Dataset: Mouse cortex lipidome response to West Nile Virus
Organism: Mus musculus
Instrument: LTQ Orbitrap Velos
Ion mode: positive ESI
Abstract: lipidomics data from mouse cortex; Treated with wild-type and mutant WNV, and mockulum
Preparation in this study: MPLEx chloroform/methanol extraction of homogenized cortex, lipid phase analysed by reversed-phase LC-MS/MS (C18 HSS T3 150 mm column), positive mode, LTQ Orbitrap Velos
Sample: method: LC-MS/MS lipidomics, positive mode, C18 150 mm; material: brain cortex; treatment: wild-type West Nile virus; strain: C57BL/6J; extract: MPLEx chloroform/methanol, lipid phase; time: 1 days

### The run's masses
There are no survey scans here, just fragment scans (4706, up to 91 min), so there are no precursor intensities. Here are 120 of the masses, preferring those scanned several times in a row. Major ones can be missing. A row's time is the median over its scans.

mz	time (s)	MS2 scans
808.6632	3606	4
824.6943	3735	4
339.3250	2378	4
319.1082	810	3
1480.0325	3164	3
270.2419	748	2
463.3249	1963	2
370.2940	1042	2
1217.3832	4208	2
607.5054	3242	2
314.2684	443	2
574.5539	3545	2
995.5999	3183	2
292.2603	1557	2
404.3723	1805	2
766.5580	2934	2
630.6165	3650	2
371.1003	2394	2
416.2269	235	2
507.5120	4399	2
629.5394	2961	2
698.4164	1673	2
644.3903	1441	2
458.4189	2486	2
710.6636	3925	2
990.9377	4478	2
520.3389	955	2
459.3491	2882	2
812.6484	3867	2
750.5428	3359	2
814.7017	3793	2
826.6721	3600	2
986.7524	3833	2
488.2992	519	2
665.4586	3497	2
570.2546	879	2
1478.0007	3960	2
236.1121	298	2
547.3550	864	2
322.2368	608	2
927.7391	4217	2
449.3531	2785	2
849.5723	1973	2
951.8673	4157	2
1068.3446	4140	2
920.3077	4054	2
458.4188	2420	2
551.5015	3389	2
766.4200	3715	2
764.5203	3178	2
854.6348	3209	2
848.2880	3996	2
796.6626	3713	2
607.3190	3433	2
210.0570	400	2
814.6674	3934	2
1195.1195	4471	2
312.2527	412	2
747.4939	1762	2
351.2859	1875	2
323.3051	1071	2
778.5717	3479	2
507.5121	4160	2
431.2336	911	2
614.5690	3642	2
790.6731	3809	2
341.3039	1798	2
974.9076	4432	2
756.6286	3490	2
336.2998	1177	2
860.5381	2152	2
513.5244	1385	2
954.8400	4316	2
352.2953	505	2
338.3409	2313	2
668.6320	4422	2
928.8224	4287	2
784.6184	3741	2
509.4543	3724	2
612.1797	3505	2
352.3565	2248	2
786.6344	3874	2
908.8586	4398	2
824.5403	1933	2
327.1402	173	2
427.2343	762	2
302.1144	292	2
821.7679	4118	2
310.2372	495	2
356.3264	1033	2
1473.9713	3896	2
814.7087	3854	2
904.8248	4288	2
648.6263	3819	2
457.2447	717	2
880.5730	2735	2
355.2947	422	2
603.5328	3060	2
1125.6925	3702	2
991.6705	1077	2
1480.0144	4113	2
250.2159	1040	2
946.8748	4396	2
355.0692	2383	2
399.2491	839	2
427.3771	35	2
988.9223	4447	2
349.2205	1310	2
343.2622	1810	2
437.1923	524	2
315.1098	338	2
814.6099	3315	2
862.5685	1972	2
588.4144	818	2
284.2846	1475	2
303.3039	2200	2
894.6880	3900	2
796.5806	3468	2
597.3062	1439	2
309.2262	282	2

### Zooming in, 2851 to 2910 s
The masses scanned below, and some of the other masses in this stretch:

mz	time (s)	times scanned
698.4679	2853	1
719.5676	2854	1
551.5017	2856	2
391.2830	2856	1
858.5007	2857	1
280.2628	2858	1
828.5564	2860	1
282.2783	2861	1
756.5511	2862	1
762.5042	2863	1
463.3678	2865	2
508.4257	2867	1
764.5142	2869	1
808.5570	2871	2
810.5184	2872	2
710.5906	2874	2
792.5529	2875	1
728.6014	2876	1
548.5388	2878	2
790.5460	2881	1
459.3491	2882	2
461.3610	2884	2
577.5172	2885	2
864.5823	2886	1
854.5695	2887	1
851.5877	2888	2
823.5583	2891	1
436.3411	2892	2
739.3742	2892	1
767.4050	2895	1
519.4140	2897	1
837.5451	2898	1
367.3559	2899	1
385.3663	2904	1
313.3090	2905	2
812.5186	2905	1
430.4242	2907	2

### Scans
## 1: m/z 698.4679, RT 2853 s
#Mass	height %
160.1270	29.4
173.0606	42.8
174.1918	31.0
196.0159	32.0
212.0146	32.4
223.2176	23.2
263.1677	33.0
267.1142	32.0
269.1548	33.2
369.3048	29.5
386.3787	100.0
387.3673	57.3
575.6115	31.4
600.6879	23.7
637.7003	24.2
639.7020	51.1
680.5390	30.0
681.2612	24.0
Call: Not annotated.

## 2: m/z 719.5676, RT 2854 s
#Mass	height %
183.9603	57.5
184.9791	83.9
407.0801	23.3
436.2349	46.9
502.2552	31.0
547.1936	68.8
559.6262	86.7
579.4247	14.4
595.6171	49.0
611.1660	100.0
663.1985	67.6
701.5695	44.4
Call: Ion formula probably C39H80N2O7P+. This scan alone may not settle the call.

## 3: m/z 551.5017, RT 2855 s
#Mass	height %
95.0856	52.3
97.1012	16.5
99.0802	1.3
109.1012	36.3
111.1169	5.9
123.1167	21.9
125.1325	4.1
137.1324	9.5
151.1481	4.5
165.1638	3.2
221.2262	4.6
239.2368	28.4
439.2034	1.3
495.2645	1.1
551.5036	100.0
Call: The ion is C35H67O4+. (p = 1.00).
Peaks:
  551.5036 C35H67O4+ (precursor)
  239.2368 C16H31O+
  221.2262 C16H29+
  165.1638 C12H21+
  151.1481 C11H19+
  137.1324 C10H17+
  125.1325 C9H17+
  123.1167 C9H15+
  111.1169 C8H15+
  109.1012 C8H13+
  97.1012 C7H13+
  95.0856 C7H11+

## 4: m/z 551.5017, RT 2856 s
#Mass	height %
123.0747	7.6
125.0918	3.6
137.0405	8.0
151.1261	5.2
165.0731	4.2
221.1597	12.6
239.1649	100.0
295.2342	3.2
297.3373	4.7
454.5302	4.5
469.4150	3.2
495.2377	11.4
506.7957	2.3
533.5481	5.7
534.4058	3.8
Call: The ion is C35H67O4+. (p = 0.98). Class: Glycerolipids. This scan alone may not settle the call.
Peaks:
  239.1649 C14H23O3+

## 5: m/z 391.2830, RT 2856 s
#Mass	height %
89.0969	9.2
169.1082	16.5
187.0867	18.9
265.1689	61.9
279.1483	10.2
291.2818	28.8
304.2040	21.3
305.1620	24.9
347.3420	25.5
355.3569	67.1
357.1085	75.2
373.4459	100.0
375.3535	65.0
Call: Ion formula probably C24H39O4+. This scan alone may not settle the call.

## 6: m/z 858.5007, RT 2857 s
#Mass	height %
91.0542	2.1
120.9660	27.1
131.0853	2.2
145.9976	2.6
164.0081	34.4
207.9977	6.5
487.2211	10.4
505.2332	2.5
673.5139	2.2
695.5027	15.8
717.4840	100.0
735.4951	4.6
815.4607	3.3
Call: Likely the lipid PE 44:12 (C49H74NO8P, [M+Na]+). (p = 0.76).
Peaks:
  717.4840 C47H66NaO4+
  487.2211 C25H37NaO6P+
  207.9977 C3H8NNaO6P+
  164.0081 C2H8NNaO4P+

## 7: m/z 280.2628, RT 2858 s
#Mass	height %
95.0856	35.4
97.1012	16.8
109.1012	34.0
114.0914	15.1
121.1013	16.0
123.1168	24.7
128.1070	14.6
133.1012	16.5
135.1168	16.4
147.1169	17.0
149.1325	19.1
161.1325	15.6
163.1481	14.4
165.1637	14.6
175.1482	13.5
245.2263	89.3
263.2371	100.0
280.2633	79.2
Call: Likely formula C18H33NO ([M+H]+, ion C18H34NO+). (p = 0.87). Class: Fatty Acyls.
Peaks:
  280.2633 C18H34NO+ (precursor)
  263.2371 C18H31O+ (NH3 lost)
  245.2263 C18H29+ (H2O + NH3 lost)
  165.1637 C12H21+
  163.1481 C12H19+
  149.1325 C11H17+
  147.1169 C11H15+
  135.1168 C10H15+
  133.1012 C10H13+
  128.1070 C7H14NO+
  123.1168 C9H15+
  121.1013 C9H13+
  114.0914 C6H12NO+
  109.1012 C8H13+
  97.1012 C7H13+
  95.0856 C7H11+

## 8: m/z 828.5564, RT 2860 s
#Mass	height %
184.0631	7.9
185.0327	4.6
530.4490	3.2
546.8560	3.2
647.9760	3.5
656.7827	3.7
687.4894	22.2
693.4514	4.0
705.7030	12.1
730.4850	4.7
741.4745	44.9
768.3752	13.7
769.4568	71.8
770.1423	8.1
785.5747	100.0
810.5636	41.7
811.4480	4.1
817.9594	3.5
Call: Ion formula probably C41H83NO13P+. This ion alone may not settle the call. Much of the strong signal is not assigned to this ion.

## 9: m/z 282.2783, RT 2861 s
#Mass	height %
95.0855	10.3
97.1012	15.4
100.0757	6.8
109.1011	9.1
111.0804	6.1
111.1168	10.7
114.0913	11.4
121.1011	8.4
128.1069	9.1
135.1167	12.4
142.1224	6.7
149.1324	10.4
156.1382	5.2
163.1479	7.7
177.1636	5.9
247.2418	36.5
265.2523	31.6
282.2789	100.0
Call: A weak lead: FA 18:1 amide, C18H35NO, [M+H]+. (p = 0.53).
Peaks:
  282.2789 C18H36NO+ (precursor)
  265.2523 C18H33O+ (NH3 lost)
  247.2418 C18H31+ (H2O + NH3 lost)
  156.1382 C9H18NO+
  149.1324 C11H17+
  142.1224 C8H16NO+
  135.1167 C10H15+
  128.1069 C7H14NO+
  121.1011 C9H13+
  114.0913 C6H12NO+
  111.1168 C8H15+
  111.0804 C7H11O+
  109.1011 C8H13+
  100.0757 C5H10NO+
  97.1012 C7H13+
  95.0855 C7H11+

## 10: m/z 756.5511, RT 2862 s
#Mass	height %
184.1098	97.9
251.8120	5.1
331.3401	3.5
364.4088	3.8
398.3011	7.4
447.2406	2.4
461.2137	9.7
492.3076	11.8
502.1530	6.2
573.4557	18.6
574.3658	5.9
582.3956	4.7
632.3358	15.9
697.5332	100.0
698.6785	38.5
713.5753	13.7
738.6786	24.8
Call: Ion formula probably C42H79NO8P+. This scan alone may not settle the call.

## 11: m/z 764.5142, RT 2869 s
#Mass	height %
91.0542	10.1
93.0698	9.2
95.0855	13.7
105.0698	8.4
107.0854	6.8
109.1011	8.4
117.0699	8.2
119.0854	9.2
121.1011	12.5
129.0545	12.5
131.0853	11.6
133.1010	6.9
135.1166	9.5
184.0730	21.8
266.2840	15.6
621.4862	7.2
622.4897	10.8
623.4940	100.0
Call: Low-mass fragments fit 135.1166 C10H15+, 133.1010 C10H13+, 131.0853 C10H11+, 129.0545 C6H9O3+, 121.1011 C9H13+, 119.0854 C9H11+, 117.0699 C9H9+, 109.1011 C8H13+, 107.0854 C8H11+, 105.0698 C8H9+, 95.0855 C7H11+, 93.0698 C7H9+, 91.0542 C7H7+.

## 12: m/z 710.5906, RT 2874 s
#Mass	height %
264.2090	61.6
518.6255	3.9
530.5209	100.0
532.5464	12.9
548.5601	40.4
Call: The ion is C42H80NO7+. This scan alone may not settle the call.

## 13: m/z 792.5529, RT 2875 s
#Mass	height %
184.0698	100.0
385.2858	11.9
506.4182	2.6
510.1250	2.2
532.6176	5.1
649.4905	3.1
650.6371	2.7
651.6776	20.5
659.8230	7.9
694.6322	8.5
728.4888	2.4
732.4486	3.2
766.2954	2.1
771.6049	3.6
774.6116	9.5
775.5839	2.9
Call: Ion formula probably C45H79NO8P+.

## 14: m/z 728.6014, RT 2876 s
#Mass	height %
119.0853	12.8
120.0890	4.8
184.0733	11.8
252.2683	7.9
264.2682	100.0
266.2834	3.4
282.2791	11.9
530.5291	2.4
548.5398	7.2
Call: Fragments are those of a hexosylceramide. Mass fits HexCer 18:1;O2/18:0, C42H81NO8, as [M+H]+.
Peaks:
  548.5398 C36H70NO2+
  282.2791 C18H36NO+
  264.2682 C18H34N+
  252.2683 C17H34N+
  119.0853 C9H11+

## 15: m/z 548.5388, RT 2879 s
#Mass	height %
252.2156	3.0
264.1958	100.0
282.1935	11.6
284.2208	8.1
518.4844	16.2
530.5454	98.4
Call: Ion formula probably C36H70NO2+. Much of the strong signal is not assigned to this ion.

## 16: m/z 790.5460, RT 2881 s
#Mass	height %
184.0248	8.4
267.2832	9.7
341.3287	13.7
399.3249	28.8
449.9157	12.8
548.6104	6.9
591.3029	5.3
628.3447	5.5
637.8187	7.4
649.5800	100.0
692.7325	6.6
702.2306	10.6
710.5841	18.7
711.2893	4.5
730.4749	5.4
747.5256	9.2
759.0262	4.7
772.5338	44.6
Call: A weak lead: SHexCer 36:1;O2, C42H81NO11S, [M+H-H2O]+. This scan alone may not settle the call. (p = 0.55).
Peaks:
  548.6104 C38H78N+
  399.3249 C27H43O2+
  184.0248 C7H6NO5+

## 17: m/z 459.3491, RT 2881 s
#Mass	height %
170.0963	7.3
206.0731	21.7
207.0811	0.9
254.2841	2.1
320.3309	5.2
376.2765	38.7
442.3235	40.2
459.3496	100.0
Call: Ion formula probably C29H48ClN2+. (p = 0.50).
Peaks:
  459.3496 C29H48ClN2+ (precursor)
  442.3235 C29H45ClN+ (NH3 lost)
  376.2765 C24H39ClN+ (C5H9N lost)
  320.3309 C22H42N+
  254.2841 C17H36N+
  206.0731 C12H13ClN+
  170.0963 C12H12N+

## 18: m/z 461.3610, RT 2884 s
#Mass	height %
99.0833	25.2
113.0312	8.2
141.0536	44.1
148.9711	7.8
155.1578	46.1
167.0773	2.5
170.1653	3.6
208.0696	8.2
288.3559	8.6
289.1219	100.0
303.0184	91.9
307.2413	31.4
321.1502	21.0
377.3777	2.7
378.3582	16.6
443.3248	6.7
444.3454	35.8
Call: The ion is C29H49O4+. This scan alone may not settle the call. Much of the strong signal is not assigned to this ion.

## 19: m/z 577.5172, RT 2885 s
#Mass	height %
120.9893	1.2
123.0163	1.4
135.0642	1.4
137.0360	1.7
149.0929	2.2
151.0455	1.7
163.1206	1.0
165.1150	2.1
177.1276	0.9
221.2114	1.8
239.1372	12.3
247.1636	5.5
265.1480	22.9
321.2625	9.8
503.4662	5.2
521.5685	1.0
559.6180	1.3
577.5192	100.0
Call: The ion is C37H69O4+. This scan alone may not settle the call.

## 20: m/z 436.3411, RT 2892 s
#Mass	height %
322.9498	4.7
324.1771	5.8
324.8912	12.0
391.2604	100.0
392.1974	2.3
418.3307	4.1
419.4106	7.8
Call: Ion formula probably C26H46NO4+. Much of the strong signal is not assigned to this ion.

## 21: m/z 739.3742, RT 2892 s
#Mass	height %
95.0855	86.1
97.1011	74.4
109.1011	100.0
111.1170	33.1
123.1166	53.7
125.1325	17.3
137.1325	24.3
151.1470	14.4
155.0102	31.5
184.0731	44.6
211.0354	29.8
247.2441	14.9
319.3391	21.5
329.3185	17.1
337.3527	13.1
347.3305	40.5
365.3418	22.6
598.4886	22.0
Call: Low-mass fragments fit 137.1325 C10H17+, 125.1325 C9H17+, 123.1166 C9H15+, 111.1170 C8H15+, 109.1011 C8H13+, 97.1011 C7H13+, 95.0855 C7H11+.

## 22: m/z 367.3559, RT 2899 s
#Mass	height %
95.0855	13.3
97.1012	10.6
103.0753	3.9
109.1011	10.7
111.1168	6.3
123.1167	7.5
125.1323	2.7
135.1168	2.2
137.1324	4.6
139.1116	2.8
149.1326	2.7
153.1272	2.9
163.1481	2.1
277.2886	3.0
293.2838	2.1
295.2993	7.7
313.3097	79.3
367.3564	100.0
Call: The ion is C24H47O2+. (p = 0.92). Class: Fatty Acyls.
Peaks:
  367.3564 C24H47O2+ (precursor)
  313.3097 C20H41O2+ (C4H6 lost)
  295.2993 C20H39O+ (C4H8O lost)
  137.1324 C10H17+
  123.1167 C9H15+
  111.1168 C8H15+
  109.1011 C8H13+
  103.0753 C5H11O2+
  97.1012 C7H13+
  95.0855 C7H11+

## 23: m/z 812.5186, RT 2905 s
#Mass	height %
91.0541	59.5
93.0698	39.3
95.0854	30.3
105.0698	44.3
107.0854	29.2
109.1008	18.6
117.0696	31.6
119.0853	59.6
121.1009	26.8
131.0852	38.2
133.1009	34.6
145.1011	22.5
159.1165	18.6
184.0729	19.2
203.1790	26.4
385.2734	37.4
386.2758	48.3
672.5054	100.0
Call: The ion is C47H75NO8P+. (p = 0.99).
Peaks:
  385.2734 C25H37O3+
  203.1790 C15H23+
  184.0729 C5H15NO4P+
  159.1165 C12H15+
  145.1011 C11H13+
  133.1009 C10H13+
  131.0852 C10H11+
  121.1009 C9H13+
  119.0853 C9H11+
  117.0696 C9H9+
  109.1008 C8H13+
  107.0854 C8H11+
  105.0698 C8H9+
  95.0854 C7H11+
  93.0698 C7H9+
  91.0541 C7H7+

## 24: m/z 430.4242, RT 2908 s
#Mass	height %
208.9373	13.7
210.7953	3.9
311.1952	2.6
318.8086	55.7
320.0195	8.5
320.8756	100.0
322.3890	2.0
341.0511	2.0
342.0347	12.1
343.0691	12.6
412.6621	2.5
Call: Ion formula probably C26H56NO3+. Much of the strong signal is not assigned to this ion.

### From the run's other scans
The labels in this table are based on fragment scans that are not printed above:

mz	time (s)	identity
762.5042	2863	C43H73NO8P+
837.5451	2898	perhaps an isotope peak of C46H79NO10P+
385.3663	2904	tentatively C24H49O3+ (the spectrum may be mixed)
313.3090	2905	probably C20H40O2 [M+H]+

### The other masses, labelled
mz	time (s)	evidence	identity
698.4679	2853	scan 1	unknown
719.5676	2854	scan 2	tentatively C39H80N2O7P+
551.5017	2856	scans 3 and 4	C35H67O4+
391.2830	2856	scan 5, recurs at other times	tentatively C24H39O4+ (perhaps background, or a peak's tail)
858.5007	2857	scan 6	likely PE 44:12, C49H74NO8P [M+Na]+
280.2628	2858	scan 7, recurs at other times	probably C18H33NO [M+H]+ (perhaps background, or a peak's tail)
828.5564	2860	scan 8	tentatively C41H83NO13P+ (the spectrum may be mixed)
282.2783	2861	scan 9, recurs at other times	tentatively FA 18:1 amide, C18H35NO [M+H]+, usually a lab contaminant (perhaps background, or a peak's tail)
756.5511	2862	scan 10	tentatively C42H79NO8P+
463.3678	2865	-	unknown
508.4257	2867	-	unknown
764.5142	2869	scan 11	unknown
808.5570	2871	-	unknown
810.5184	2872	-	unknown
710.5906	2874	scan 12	probably C42H80NO7+
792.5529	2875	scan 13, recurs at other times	tentatively C45H79NO8P+ (perhaps background, or a peak's tail)
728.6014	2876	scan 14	HexCer 18:1;O2/18:0, C42H81NO8 [M+H]+
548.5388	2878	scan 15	tentatively C36H70NO2+ (the spectrum may be mixed)
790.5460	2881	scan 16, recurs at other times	tentatively SHexCer 36:1;O2, C42H81NO11S [M+H-H2O]+ (perhaps background, or a peak's tail)
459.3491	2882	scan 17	tentatively C29H48ClN2+
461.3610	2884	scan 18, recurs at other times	probably C29H49O4+ (the spectrum may be mixed) (perhaps background, or a peak's tail)
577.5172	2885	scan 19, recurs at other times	probably C37H69O4+ (perhaps background, or a peak's tail)
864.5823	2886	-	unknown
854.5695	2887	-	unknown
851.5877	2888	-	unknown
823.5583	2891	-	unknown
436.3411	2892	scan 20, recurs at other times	tentatively C26H46NO4+ (the spectrum may be mixed) (perhaps background, or a peak's tail)
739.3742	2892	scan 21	unknown
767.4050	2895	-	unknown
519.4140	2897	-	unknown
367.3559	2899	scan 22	C24H47O2+
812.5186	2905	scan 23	C47H75NO8P+
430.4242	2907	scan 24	tentatively C26H56NO3+ (the spectrum may be mixed)